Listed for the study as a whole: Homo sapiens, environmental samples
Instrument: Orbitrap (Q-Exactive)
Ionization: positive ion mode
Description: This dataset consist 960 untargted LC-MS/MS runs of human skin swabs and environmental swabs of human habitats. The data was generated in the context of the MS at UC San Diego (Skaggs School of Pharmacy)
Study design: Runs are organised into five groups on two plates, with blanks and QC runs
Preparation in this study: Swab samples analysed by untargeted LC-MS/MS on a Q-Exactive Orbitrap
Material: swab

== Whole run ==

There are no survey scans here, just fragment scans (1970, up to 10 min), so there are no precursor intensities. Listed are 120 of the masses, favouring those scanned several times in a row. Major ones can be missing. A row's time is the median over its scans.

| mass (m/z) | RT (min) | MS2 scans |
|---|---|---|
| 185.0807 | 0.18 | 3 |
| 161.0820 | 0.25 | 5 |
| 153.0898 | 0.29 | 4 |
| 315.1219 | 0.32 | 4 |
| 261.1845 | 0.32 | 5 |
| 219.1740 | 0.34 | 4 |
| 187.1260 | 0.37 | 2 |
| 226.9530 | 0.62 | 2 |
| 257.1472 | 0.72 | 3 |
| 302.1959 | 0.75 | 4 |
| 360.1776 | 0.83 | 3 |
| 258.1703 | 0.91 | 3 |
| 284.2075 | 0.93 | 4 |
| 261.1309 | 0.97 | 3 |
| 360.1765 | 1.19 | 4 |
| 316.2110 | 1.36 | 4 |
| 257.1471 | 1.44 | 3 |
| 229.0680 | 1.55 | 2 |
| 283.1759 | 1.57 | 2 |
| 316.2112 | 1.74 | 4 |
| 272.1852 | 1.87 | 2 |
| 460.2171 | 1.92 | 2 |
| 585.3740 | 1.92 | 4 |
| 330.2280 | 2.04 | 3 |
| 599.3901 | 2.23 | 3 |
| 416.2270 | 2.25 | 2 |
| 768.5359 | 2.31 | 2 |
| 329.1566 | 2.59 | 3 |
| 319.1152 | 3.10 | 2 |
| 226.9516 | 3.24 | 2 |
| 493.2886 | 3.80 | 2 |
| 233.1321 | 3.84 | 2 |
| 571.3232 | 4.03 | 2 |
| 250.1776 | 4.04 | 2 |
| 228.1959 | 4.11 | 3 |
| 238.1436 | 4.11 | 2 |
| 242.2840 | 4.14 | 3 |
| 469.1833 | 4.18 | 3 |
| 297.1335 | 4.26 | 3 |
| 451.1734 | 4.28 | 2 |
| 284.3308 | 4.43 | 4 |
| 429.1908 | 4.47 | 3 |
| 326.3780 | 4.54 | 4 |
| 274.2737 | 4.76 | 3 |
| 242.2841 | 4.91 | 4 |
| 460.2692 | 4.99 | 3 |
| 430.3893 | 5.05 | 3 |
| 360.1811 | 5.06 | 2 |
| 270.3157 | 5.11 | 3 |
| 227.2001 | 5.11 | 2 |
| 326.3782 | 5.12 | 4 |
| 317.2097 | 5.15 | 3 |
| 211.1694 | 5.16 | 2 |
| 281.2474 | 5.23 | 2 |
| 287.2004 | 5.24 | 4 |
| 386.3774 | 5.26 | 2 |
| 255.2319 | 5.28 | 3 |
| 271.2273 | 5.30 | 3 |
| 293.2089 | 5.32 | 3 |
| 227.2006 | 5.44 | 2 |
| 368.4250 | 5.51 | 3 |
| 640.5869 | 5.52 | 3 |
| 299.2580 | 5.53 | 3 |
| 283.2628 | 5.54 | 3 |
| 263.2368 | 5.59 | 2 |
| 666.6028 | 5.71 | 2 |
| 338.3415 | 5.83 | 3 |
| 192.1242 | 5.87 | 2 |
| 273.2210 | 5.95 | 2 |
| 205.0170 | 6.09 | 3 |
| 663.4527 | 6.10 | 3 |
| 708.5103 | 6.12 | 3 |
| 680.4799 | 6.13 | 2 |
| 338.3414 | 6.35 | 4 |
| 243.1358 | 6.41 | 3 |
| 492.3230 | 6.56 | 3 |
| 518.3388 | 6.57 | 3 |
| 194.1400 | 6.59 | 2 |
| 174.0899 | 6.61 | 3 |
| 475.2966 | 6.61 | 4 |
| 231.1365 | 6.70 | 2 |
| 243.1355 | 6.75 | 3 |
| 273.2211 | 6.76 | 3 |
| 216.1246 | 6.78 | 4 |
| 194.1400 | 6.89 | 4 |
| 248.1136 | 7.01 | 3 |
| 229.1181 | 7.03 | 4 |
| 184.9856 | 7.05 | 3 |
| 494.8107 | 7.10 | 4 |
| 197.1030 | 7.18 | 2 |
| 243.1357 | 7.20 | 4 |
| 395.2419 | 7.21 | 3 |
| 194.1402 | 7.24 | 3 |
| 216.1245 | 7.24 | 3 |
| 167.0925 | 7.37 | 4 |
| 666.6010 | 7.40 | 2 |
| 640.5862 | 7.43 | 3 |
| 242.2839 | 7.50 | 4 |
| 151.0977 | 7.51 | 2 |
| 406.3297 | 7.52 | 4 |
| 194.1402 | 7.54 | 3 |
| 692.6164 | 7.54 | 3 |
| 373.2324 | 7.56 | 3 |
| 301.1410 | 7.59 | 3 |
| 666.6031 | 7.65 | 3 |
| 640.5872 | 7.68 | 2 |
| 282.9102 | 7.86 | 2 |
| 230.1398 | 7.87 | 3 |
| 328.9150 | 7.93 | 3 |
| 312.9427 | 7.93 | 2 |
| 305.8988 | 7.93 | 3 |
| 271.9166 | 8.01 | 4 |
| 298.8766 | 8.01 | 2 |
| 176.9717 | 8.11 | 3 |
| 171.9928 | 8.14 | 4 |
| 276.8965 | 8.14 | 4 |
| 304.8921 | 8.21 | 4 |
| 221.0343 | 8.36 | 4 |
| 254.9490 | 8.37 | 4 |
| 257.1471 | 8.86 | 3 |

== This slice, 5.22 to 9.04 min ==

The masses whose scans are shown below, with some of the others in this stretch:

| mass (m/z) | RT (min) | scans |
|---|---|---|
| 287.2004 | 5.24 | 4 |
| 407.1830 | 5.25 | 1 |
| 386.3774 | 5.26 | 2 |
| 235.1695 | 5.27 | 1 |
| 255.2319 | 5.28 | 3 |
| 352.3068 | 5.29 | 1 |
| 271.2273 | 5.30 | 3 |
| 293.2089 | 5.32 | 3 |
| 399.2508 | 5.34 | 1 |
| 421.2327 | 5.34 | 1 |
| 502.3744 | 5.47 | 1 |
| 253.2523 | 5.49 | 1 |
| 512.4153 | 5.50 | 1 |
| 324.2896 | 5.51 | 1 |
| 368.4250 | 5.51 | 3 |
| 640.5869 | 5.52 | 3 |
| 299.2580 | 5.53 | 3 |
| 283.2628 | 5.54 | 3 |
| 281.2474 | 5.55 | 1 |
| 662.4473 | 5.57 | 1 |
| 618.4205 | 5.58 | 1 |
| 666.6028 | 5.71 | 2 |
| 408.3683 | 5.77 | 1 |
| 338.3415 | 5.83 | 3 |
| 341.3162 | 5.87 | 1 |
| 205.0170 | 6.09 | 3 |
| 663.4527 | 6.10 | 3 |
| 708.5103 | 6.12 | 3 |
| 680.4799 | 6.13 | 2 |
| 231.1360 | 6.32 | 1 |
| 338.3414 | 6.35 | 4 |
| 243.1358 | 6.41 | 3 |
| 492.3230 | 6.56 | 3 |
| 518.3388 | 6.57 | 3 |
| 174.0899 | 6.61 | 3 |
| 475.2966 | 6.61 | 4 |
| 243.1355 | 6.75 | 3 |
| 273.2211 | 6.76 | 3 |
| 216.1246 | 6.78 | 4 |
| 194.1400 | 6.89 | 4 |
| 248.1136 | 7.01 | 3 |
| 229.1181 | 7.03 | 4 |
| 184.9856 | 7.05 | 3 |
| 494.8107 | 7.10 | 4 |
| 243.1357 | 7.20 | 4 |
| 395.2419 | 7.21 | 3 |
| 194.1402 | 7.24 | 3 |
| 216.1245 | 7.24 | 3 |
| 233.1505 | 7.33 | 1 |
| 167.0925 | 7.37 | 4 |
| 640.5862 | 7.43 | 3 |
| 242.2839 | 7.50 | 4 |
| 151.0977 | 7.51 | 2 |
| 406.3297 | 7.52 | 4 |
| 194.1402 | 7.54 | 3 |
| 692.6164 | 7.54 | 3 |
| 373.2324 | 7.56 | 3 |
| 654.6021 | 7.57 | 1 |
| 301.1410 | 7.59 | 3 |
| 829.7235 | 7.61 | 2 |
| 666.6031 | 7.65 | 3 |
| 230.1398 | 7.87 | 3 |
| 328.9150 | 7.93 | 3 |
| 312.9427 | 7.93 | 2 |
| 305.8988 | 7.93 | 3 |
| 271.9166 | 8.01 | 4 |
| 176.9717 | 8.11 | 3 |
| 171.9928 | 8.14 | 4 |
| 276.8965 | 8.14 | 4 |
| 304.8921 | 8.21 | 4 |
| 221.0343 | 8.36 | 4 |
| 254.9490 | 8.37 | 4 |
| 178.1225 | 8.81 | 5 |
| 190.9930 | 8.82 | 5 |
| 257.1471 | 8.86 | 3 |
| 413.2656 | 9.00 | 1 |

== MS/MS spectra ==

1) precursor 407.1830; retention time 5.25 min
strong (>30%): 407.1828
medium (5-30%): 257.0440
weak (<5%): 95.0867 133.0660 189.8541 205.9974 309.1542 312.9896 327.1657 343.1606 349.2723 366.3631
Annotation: Best ion formula, uncertain: C23H28NaO5+. Estimated probability 0.51.
Annotated peaks: 407.1828: C23H28NaO5+ precursor; 257.0440: C14H9O5+; 133.0660: C9H9O+; 95.0867: C7H11+

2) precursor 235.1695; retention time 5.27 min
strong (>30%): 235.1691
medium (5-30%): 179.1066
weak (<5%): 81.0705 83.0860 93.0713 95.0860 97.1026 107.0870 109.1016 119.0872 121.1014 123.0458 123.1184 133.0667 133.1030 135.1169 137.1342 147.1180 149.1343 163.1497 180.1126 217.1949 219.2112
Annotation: Composition C15H23O2+; not identified further. Estimated probability 0.99.
Annotated peaks: 235.1691: C15H23O2+ precursor; 179.1066: C11H15O2+ (C4H8 lost); 135.1169: C10H15+; 121.1014: C9H13+; 109.1016: C8H13+; 95.0860: C7H11+; 83.0860: C6H11+; 81.0705: C6H9+

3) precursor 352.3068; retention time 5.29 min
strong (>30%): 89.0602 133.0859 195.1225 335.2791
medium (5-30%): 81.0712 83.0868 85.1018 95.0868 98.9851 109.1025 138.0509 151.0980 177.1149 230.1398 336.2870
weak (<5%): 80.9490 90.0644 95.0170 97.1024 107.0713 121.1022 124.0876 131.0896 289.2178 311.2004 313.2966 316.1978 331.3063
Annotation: Ion C18H42NO5+, likely [M+NH4]+ of C18H38O5; structure open. Estimated probability 0.94.
Annotated peaks: 335.2791: C18H39O5+ (NH3 lost); 195.1225: C8H19O5+; 107.0713: C4H11O3+; 97.1024: C7H13+; 85.1018: C6H13+
Candidates for C18H38O5 [M+NH4]+, with the chance of each: 2-[2-[2-(2-decoxyethoxy)ethoxy]ethoxy]ethanol, CCCCCCCCCCOCCOCCOCCOCCO, p=0.37; 2-[2-[2-[2-(8-methylnonoxy)ethoxy]ethoxy]ethoxy]ethanol, CC(C)CCCCCCCOCCOCCOCCOCCO, p=0.05; not listed, p=0.58

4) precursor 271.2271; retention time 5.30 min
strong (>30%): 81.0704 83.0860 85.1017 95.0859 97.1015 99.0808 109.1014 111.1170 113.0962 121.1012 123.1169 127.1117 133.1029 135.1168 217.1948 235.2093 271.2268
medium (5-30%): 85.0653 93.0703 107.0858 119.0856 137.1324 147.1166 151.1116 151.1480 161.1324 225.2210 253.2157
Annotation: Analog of 12-Hydroxy lauric acid (O=C(O)CCCCCCCCCCCO); mass difference +54.0470, +C4H6. Ion C16H31O3+, neutral C16H30O3. Treat the relationship as a lead only.
Annotated peaks: 271.2268: C16H31O3+ precursor; 217.1948: C16H25+ (3 H2O lost); 151.1480: C11H19+; 147.1166: C11H15+; 137.1324: C10H17+; 135.1168: C10H15+; 127.1117: C8H15O+; 123.1169: C9H15+; 121.1012: C9H13+; 113.0962: C7H13O+; 111.1170: C8H15+; 109.1014: C8H13+; 107.0858: C8H11+; 99.0808: C6H11O+; 97.1015: C7H13+; 95.0859: C7H11+; 93.0703: C7H9+; 85.1017: C6H13+; 85.0653: C5H9O+; 83.0860: C6H11+; 81.0704: C6H9+

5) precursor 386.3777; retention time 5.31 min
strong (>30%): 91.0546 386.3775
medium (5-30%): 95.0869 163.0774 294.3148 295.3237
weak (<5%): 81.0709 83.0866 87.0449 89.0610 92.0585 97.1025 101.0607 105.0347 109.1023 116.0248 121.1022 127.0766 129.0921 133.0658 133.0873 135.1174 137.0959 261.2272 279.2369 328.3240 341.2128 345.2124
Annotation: Fragments with one fitting formula: 91.0546 C7H7+, 81.0709 C6H9+. No confident formula. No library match.

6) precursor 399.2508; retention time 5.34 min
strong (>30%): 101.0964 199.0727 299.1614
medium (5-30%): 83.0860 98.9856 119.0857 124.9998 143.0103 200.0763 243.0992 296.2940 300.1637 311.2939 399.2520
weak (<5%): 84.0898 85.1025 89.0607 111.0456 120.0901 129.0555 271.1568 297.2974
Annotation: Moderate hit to Tri(butoxyethyl)phosphate, C(CC)COCCOP(=O)(OCCOCCCC)OCCOCCCC; C18H39O7P as [M+H]+. The formula is firmer than the structure.
Annotated peaks: 399.2520: C18H40O7P+ precursor; 299.1614: C12H28O6P+; 243.0992: C8H20O6P+; 199.0727: C6H16O5P+; 143.0103: C2H8O5P+; 124.9998: C2H6O4P+; 101.0964: C6H13O+; 83.0860: C6H11+

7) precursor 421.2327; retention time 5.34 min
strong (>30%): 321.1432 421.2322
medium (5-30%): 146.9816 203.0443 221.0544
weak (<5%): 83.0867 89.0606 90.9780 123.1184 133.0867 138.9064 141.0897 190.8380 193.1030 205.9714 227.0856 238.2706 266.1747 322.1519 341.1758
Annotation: Comes out with scan 6, and together they fit one molecule, C18H39O7P, as [M+H]+ there and [M+Na]+ here. The ion is then C18H39NaO7P+.
Annotated peaks: 421.2322: C18H39NaO7P+ precursor; 321.1432: C12H27NaO6P+; 203.0443: C6H13NaO4P+; 146.9816: C2H5NaO4P+
Candidates for C18H39O7P [M+Na]+, with the chance of each: Tri(butoxyethyl)phosphate, CCCCOCCOP(=O)(OCCOCCCC)OCCOCCCC, p=0.17; not listed, p=0.83

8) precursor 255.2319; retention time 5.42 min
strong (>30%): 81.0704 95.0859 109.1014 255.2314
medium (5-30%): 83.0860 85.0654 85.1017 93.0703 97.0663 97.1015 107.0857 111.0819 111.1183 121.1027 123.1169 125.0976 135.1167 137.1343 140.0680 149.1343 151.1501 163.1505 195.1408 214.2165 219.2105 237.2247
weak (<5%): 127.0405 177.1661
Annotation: Composition C16H31O2+; not identified further. Estimated probability 1.00.
Annotated peaks: 255.2314: C16H31O2+ precursor; 219.2105: C16H27+ (2 H2O lost); 135.1167: C10H15+; 123.1169: C9H15+; 109.1014: C8H13+; 107.0857: C8H11+; 97.1015: C7H13+; 95.0859: C7H11+; 93.0703: C7H9+; 85.1017: C6H13+; 85.0654: C5H9O+; 83.0860: C6H11+; 81.0704: C6H9+

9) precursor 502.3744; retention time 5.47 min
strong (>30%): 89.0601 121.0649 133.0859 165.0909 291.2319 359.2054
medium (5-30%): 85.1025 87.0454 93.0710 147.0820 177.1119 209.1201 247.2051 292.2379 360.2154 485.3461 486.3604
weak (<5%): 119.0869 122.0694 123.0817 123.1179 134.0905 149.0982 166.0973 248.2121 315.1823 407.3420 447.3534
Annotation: Composition C27H52NO7+; not identified further. Another ion of the same compound would help confirm this. Estimated probability 0.94.
Annotated peaks: 209.1201: C15H15N+•; 165.0909: C10H13O2+; 123.1179: C9H15+; 121.0649: C8H9O+; 93.0710: C7H9+

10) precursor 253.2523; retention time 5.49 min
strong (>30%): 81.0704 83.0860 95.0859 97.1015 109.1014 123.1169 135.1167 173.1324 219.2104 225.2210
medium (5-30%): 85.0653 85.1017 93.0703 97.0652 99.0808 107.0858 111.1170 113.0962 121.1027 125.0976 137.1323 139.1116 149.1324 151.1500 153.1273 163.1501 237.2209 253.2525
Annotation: Composition C17H33O+; not identified further. Estimated probability 1.00.
Annotated peaks: 253.2525: C17H33O+ precursor; 225.2210: C15H29O+ (C2H4 lost); 219.2104: C16H27+; 153.1273: C10H17O+; 139.1116: C9H15O+; 137.1323: C10H17+; 135.1167: C10H15+; 123.1169: C9H15+; 113.0962: C7H13O+; 111.1170: C8H15+; 109.1014: C8H13+; 107.0858: C8H11+; 99.0808: C6H11O+; 97.1015: C7H13+; 97.0652: C6H9O+; 95.0859: C7H11+; 93.0703: C7H9+; 85.1017: C6H13+; 85.0653: C5H9O+; 83.0860: C6H11+; 81.0704: C6H9+

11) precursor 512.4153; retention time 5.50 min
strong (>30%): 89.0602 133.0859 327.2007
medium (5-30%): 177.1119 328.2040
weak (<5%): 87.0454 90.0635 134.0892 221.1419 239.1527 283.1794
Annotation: Ion C26H58NO8+, likely [M+NH4]+ of C26H54O8; structure open. Estimated probability 0.96.
Annotated peaks: 177.1119: C8H17O4+; 133.0859: C6H13O3+; 89.0602: C4H9O2+

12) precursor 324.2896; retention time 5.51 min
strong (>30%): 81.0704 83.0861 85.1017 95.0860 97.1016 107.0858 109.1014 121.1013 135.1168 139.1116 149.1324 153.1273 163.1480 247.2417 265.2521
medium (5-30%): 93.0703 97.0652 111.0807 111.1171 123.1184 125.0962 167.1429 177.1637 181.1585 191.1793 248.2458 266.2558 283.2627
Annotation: Composition C20H38NO2+; not identified further. Estimated probability 0.98.
Annotated peaks: 247.2417: C18H31+ (C2H7NO2 lost); 191.1793: C14H23+; 181.1585: C12H21O+; 177.1637: C13H21+; 167.1429: C11H19O+; 163.1480: C12H19+; 153.1273: C10H17O+; 149.1324: C11H17+; 139.1116: C9H15O+; 135.1168: C10H15+; 125.0962: C8H13O+; 121.1013: C9H13+; 111.1171: C8H15+; 111.0807: C7H11O+; 109.1014: C8H13+; 107.0858: C8H11+; 97.1016: C7H13+; 97.0652: C6H9O+; 95.0860: C7H11+; 93.0703: C7H9+; 85.1017: C6H13+; 83.0861: C6H11+; 81.0704: C6H9+

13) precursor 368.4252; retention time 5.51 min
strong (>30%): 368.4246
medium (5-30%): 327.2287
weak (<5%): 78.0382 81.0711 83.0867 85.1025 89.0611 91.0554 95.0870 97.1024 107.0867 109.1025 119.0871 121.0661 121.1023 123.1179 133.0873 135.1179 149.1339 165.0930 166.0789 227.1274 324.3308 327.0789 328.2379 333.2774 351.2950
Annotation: Fragments with one fitting formula: 135.1179 C10H15+, 123.1179 C9H15+. No confident formula. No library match.

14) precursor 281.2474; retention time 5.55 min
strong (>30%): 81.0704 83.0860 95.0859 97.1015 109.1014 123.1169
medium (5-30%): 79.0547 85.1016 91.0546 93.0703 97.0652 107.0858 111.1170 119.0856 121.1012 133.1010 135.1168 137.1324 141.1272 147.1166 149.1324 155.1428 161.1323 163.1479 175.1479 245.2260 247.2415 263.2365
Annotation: Composition C18H33O2+; not identified further. Estimated probability 1.00.
Annotated peaks: 263.2365: C18H31O+ (H2O lost); 245.2260: C18H29+ (2 H2O lost); 163.1479: C12H19+; 155.1428: C10H19O+; 149.1324: C11H17+; 147.1166: C11H15+; 141.1272: C9H17O+; 137.1324: C10H17+; 135.1168: C10H15+; 133.1010: C10H13+; 123.1169: C9H15+; 121.1012: C9H13+; 119.0856: C9H11+; 111.1170: C8H15+; 109.1014: C8H13+; 107.0858: C8H11+; 97.1015: C7H13+; 97.0652: C6H9O+; 95.0859: C7H11+; 93.0703: C7H9+; 91.0546: C7H7+; 85.1016: C6H13+; 83.0860: C6H11+; 81.0704: C6H9+; 79.0547: C6H7+

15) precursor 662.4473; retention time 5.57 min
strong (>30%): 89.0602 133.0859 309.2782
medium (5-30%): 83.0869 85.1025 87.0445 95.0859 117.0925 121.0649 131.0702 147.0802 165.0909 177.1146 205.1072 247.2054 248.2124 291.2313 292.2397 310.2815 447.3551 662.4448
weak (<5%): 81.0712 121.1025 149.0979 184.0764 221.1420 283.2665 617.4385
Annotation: Composition C34H64NO11+; not identified further. Estimated probability 0.99.
Annotated peaks: 662.4448: C34H64NO11+ precursor; 247.2054: C17H27O+; 205.1072: C9H17O5+; 184.0764: C12H10NO+; 177.1146: C11H15NO+•; 165.0909: C10H13O2+; 147.0802: C10H11O+; 133.0859: C6H13O3+; 131.0702: C6H11O3+; 121.1025: C9H13+; 121.0649: C8H9O+; 95.0859: C7H11+; 89.0602: C4H9O2+; 87.0445: C4H7O2+

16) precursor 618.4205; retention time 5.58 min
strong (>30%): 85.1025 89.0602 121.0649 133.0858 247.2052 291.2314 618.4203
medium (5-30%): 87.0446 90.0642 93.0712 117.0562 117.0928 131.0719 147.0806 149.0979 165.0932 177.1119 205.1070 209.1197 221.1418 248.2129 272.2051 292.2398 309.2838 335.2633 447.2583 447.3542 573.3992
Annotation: Ion C32H60NO10+, likely [M+NH4]+ of C32H56O10; structure open. Estimated probability 0.98.
Annotated peaks: 618.4203: C32H60NO10+ precursor; 573.3992: C31H57O9+ (CH3NO lost); 447.2583: C22H39O9+; 247.2052: C17H27O+; 205.1070: C9H17O5+; 177.1119: C8H17O4+; 147.0806: C10H11O+; 133.0858: C6H13O3+; 121.0649: C8H9O+; 93.0712: C7H9+; 89.0602: C4H9O2+; 87.0446: C4H7O2+

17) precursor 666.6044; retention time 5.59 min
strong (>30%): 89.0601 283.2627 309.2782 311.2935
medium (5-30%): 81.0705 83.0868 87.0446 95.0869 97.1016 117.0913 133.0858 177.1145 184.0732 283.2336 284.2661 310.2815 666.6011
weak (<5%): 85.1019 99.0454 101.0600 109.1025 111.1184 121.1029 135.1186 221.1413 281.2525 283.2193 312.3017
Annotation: Ion C41H80NO5+, likely [M]+ of C41H80NO5; structure open. Estimated probability 0.82.
Annotated peaks: 666.6011: C41H80NO5+ precursor; 283.2627: C18H35O2+; 117.0913: C6H13O2+; 101.0600: C5H9O2+; 97.1016: C7H13+; 87.0446: C4H7O2+; 85.1019: C6H13+; 81.0705: C6H9+
Candidates for C41H80NO5 [M]+, with the chance of each: CCCCCCCCC=CCCCCCCCC(=O)OCC[N+](C)(CCO)CCOC(=O)CCCCCCCCCCCCCCC (in silico), p=0.20; not listed, p=0.80

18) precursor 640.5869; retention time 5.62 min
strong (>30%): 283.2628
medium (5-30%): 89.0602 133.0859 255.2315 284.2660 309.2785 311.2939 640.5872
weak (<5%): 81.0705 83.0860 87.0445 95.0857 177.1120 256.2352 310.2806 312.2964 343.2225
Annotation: Best ion formula, uncertain: C39H78NO5+.
Annotated peaks: 640.5872: C39H78NO5+ precursor; 309.2785: C20H37O2+; 283.2628: C18H35O2+; 255.2315: C16H31O2+

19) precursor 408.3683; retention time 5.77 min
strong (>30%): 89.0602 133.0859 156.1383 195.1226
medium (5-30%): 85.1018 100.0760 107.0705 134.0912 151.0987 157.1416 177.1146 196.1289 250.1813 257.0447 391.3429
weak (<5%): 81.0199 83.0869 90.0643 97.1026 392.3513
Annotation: Composition C22H50NO5+; not identified further. Estimated probability 0.99.
Annotated peaks: 391.3429: C22H47O5+ (NH3 lost); 195.1226: C8H19O5+; 156.1383: C9H18NO+; 107.0705: C4H11O3+; 85.1018: C6H13+

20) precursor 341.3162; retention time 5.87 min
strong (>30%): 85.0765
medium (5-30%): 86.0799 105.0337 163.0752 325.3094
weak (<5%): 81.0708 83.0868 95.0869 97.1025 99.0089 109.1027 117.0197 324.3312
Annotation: Best ion formula, uncertain: C20H41N2O2+. Another ion of the same compound would help confirm this. Estimated probability 0.72.
Annotated peaks: 105.0337: C7H5O+; 85.0765: C4H9N2+

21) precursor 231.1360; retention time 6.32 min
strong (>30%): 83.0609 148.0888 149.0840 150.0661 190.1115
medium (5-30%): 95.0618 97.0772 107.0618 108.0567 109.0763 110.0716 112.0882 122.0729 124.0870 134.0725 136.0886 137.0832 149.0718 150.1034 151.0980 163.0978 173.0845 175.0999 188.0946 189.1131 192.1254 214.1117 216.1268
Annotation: Composition C11H15N6+; not identified further. Another ion of the same compound would help confirm this. Estimated probability 0.90.
Annotated peaks: 192.1254: C9H14N5+ (C2HN lost); 189.1131: C10H13N4+ (CH2N2 lost); 188.0946: C9H10N5+ (C2H5N lost); 163.0978: C8H11N4+ (C3H4N2 lost); 151.0980: C7H11N4+ (C4H4N2 lost); 150.1034: C8H12N3+ (C3H3N3 lost); 137.0832: C6H9N4+ (C5H6N2 lost); 134.0725: C7H8N3+ (C4H7N3 lost); 124.0870: C6H10N3+; 112.0882: C5H10N3+; 110.0716: C5H8N3+; 109.0763: C6H9N2+; 108.0567: C5H6N3+; 97.0772: C5H9N2+; 83.0609: C4H7N2+

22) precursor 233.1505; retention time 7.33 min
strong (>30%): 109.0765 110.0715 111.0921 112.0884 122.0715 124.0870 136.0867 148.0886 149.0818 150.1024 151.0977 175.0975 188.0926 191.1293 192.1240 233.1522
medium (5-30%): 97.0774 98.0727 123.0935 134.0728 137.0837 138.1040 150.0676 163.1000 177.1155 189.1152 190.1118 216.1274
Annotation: Composition C11H17N6+; not identified further. Another ion of the same compound would help confirm this. Estimated probability 0.93.
Annotated peaks: 233.1522: C11H17N6+ precursor; 192.1240: C9H14N5+ (C2H3N lost); 191.1293: C10H15N4+ (CH2N2 lost); 175.0975: C9H11N4+ (C2H6N2 lost); 151.0977: C7H11N4+ (C4H6N2 lost); 150.1024: C8H12N3+ (C3H5N3 lost); 149.0818: C7H9N4+ (C4H8N2 lost); 136.0867: C7H10N3+ (C4H7N3 lost); 124.0870: C6H10N3+; 122.0715: C6H8N3+; 111.0921: C6H11N2+; 110.0715: C5H8N3+; 109.0765: C6H9N2+

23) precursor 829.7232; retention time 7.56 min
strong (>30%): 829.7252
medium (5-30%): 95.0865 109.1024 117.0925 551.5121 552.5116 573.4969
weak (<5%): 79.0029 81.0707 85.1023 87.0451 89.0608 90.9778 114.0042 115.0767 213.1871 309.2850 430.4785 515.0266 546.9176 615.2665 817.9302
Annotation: Fragments with one fitting formula: 95.0865 C7H11+, 81.0707 C6H9+. No confident formula. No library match.

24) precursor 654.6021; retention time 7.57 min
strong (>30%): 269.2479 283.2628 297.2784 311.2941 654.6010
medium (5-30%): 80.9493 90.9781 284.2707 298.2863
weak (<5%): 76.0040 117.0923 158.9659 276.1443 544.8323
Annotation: Best ion formula, uncertain: C40H80NO5+.
Annotated peaks: 654.6010: C40H80NO5+ precursor; 311.2941: C20H39O2+; 297.2784: C19H37O2+; 283.2628: C18H35O2+; 269.2479: C17H33O2+; 117.0923: C6H13O2+

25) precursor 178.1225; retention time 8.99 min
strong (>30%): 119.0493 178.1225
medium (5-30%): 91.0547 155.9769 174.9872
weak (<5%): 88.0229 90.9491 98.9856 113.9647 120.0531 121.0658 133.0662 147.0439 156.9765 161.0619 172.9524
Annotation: Best ion formula, uncertain: C11H16NO+. Estimated probability 0.87.
Annotated peaks: 178.1225: C11H16NO+ precursor; 119.0493: C8H7O+ (C3H9N lost); 91.0547: C7H7+ (C4H9NO lost)

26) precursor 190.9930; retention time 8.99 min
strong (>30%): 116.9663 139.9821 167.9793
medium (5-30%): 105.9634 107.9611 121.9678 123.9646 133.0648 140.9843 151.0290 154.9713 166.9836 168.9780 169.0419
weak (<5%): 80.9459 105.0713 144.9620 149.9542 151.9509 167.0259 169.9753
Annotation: Likely inorganic or metal-containing ion. Estimated probability 0.80.

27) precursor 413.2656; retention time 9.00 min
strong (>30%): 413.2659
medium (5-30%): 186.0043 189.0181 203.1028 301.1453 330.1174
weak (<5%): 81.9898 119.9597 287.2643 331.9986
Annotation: Best ion formula, uncertain: C24H38NaO4+.

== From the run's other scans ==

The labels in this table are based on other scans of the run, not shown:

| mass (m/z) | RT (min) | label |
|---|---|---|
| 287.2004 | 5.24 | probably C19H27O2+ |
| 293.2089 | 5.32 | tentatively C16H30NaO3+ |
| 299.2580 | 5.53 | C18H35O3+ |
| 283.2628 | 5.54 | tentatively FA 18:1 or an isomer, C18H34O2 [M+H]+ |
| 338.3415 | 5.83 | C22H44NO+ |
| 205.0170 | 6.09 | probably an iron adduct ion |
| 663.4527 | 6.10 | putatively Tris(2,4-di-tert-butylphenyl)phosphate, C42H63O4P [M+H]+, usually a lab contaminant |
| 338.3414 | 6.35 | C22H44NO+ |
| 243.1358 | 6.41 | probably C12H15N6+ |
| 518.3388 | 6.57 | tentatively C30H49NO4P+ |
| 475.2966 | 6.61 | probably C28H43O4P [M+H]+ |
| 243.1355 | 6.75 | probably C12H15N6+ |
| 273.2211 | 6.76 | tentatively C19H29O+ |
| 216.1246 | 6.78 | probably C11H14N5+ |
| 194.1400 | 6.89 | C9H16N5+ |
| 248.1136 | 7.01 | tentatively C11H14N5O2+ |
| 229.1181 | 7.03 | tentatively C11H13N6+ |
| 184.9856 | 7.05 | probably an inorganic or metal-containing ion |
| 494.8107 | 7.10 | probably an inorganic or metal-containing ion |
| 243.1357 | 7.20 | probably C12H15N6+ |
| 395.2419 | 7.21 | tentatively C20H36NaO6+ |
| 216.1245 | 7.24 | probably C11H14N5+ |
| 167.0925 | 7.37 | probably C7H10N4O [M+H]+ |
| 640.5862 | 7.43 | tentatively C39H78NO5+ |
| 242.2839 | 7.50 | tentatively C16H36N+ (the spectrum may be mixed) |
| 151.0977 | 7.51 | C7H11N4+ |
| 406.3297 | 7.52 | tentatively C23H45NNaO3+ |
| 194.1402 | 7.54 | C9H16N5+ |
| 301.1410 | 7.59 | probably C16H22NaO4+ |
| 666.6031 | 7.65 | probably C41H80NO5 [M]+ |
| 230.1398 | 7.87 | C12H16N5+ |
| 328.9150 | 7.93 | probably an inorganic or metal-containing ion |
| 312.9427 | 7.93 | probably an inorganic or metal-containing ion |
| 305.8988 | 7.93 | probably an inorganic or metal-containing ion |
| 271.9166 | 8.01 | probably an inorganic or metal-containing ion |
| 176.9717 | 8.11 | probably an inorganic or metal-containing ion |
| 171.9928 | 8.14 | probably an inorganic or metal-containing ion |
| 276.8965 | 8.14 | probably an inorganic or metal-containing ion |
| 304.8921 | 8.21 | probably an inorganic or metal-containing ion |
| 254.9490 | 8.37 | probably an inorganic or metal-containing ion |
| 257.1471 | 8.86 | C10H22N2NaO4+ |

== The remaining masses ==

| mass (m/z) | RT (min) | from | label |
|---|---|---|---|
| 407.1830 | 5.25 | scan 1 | tentatively C23H28NaO5+ |
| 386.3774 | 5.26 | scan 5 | unknown |
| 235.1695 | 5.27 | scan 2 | C15H23O2+ |
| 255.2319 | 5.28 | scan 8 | C16H31O2+ |
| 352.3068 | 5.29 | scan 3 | probably C18H38O5 [M+NH4]+ |
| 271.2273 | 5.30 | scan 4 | C16H31O3+ |
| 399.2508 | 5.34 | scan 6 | tentatively Tri(butoxyethyl)phosphate or an isomer, C18H39O7P [M+H]+, usually a lab contaminant |
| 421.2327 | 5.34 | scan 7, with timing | probably [M+Na]+ of the molecule that gives 399.2508 (tentatively Tri(butoxyethyl)phosphate or an isomer), usually a lab contaminant |
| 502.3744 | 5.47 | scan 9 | probably C27H52NO7+ |
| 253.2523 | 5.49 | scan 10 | C17H33O+ |
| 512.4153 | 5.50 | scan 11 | probably C26H54O8 [M+NH4]+ |
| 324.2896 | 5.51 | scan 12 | C20H38NO2+ |
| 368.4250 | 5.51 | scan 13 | unknown |
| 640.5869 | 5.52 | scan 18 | tentatively C39H78NO5+ |
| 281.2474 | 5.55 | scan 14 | C18H33O2+ |
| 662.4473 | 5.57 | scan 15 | C34H64NO11+, in a PEG-type series, so probably a contaminant |
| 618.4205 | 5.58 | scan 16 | probably C32H56O10 [M+NH4]+, in a PEG-type series, so probably a contaminant |
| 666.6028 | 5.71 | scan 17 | probably C41H80NO5 [M]+ |
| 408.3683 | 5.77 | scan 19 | C22H50NO5+, in a PEG-type series, so probably a contaminant |
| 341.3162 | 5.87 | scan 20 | tentatively C20H41N2O2+ |
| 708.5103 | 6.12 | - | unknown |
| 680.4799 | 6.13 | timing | probably [M+NH4]+ of the molecule that gives 663.4527 (putatively Tris(2,4-di-tert-butylphenyl)phosphate), usually a lab contaminant |
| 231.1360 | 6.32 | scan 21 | probably C11H15N6+ |
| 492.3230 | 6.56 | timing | probably [M+NH4]+ of the molecule that gives 475.2966 (C28H43O4P) |
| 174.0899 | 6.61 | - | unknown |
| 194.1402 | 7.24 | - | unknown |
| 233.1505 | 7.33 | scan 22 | probably C11H17N6+ |
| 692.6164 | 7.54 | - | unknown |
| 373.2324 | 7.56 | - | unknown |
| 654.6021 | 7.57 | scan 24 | tentatively C40H80NO5+ |
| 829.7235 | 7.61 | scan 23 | unknown |
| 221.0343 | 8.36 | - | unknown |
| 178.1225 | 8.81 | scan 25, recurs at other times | tentatively C11H16NO+ (perhaps background, or a peak's tail) |
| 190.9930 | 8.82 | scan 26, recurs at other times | probably an inorganic or metal-containing ion (perhaps background, or a peak's tail) |
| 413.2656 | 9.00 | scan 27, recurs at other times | tentatively C24H38NaO4+ (perhaps background, or a peak's tail) |

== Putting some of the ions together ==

- At 5.34 min, 2 masses probably come from one molecule, tentatively Tri(butoxyethyl)phosphate or an isomer (C18H39O7P), usually a lab contaminant: 399.2508 [M+H]+ and 421.2327 [M+Na]+.
- At 6.10 min, 2 masses probably come from one molecule, putatively Tris(2,4-di-tert-butylphenyl)phosphate (C42H63O4P), usually a lab contaminant: 663.4527 [M+H]+ and 680.4799 [M+NH4]+.
- At 6.61 min, 2 masses probably come from one molecule, C28H43O4P: 475.2966 [M+H]+ and 492.3230 [M+NH4]+.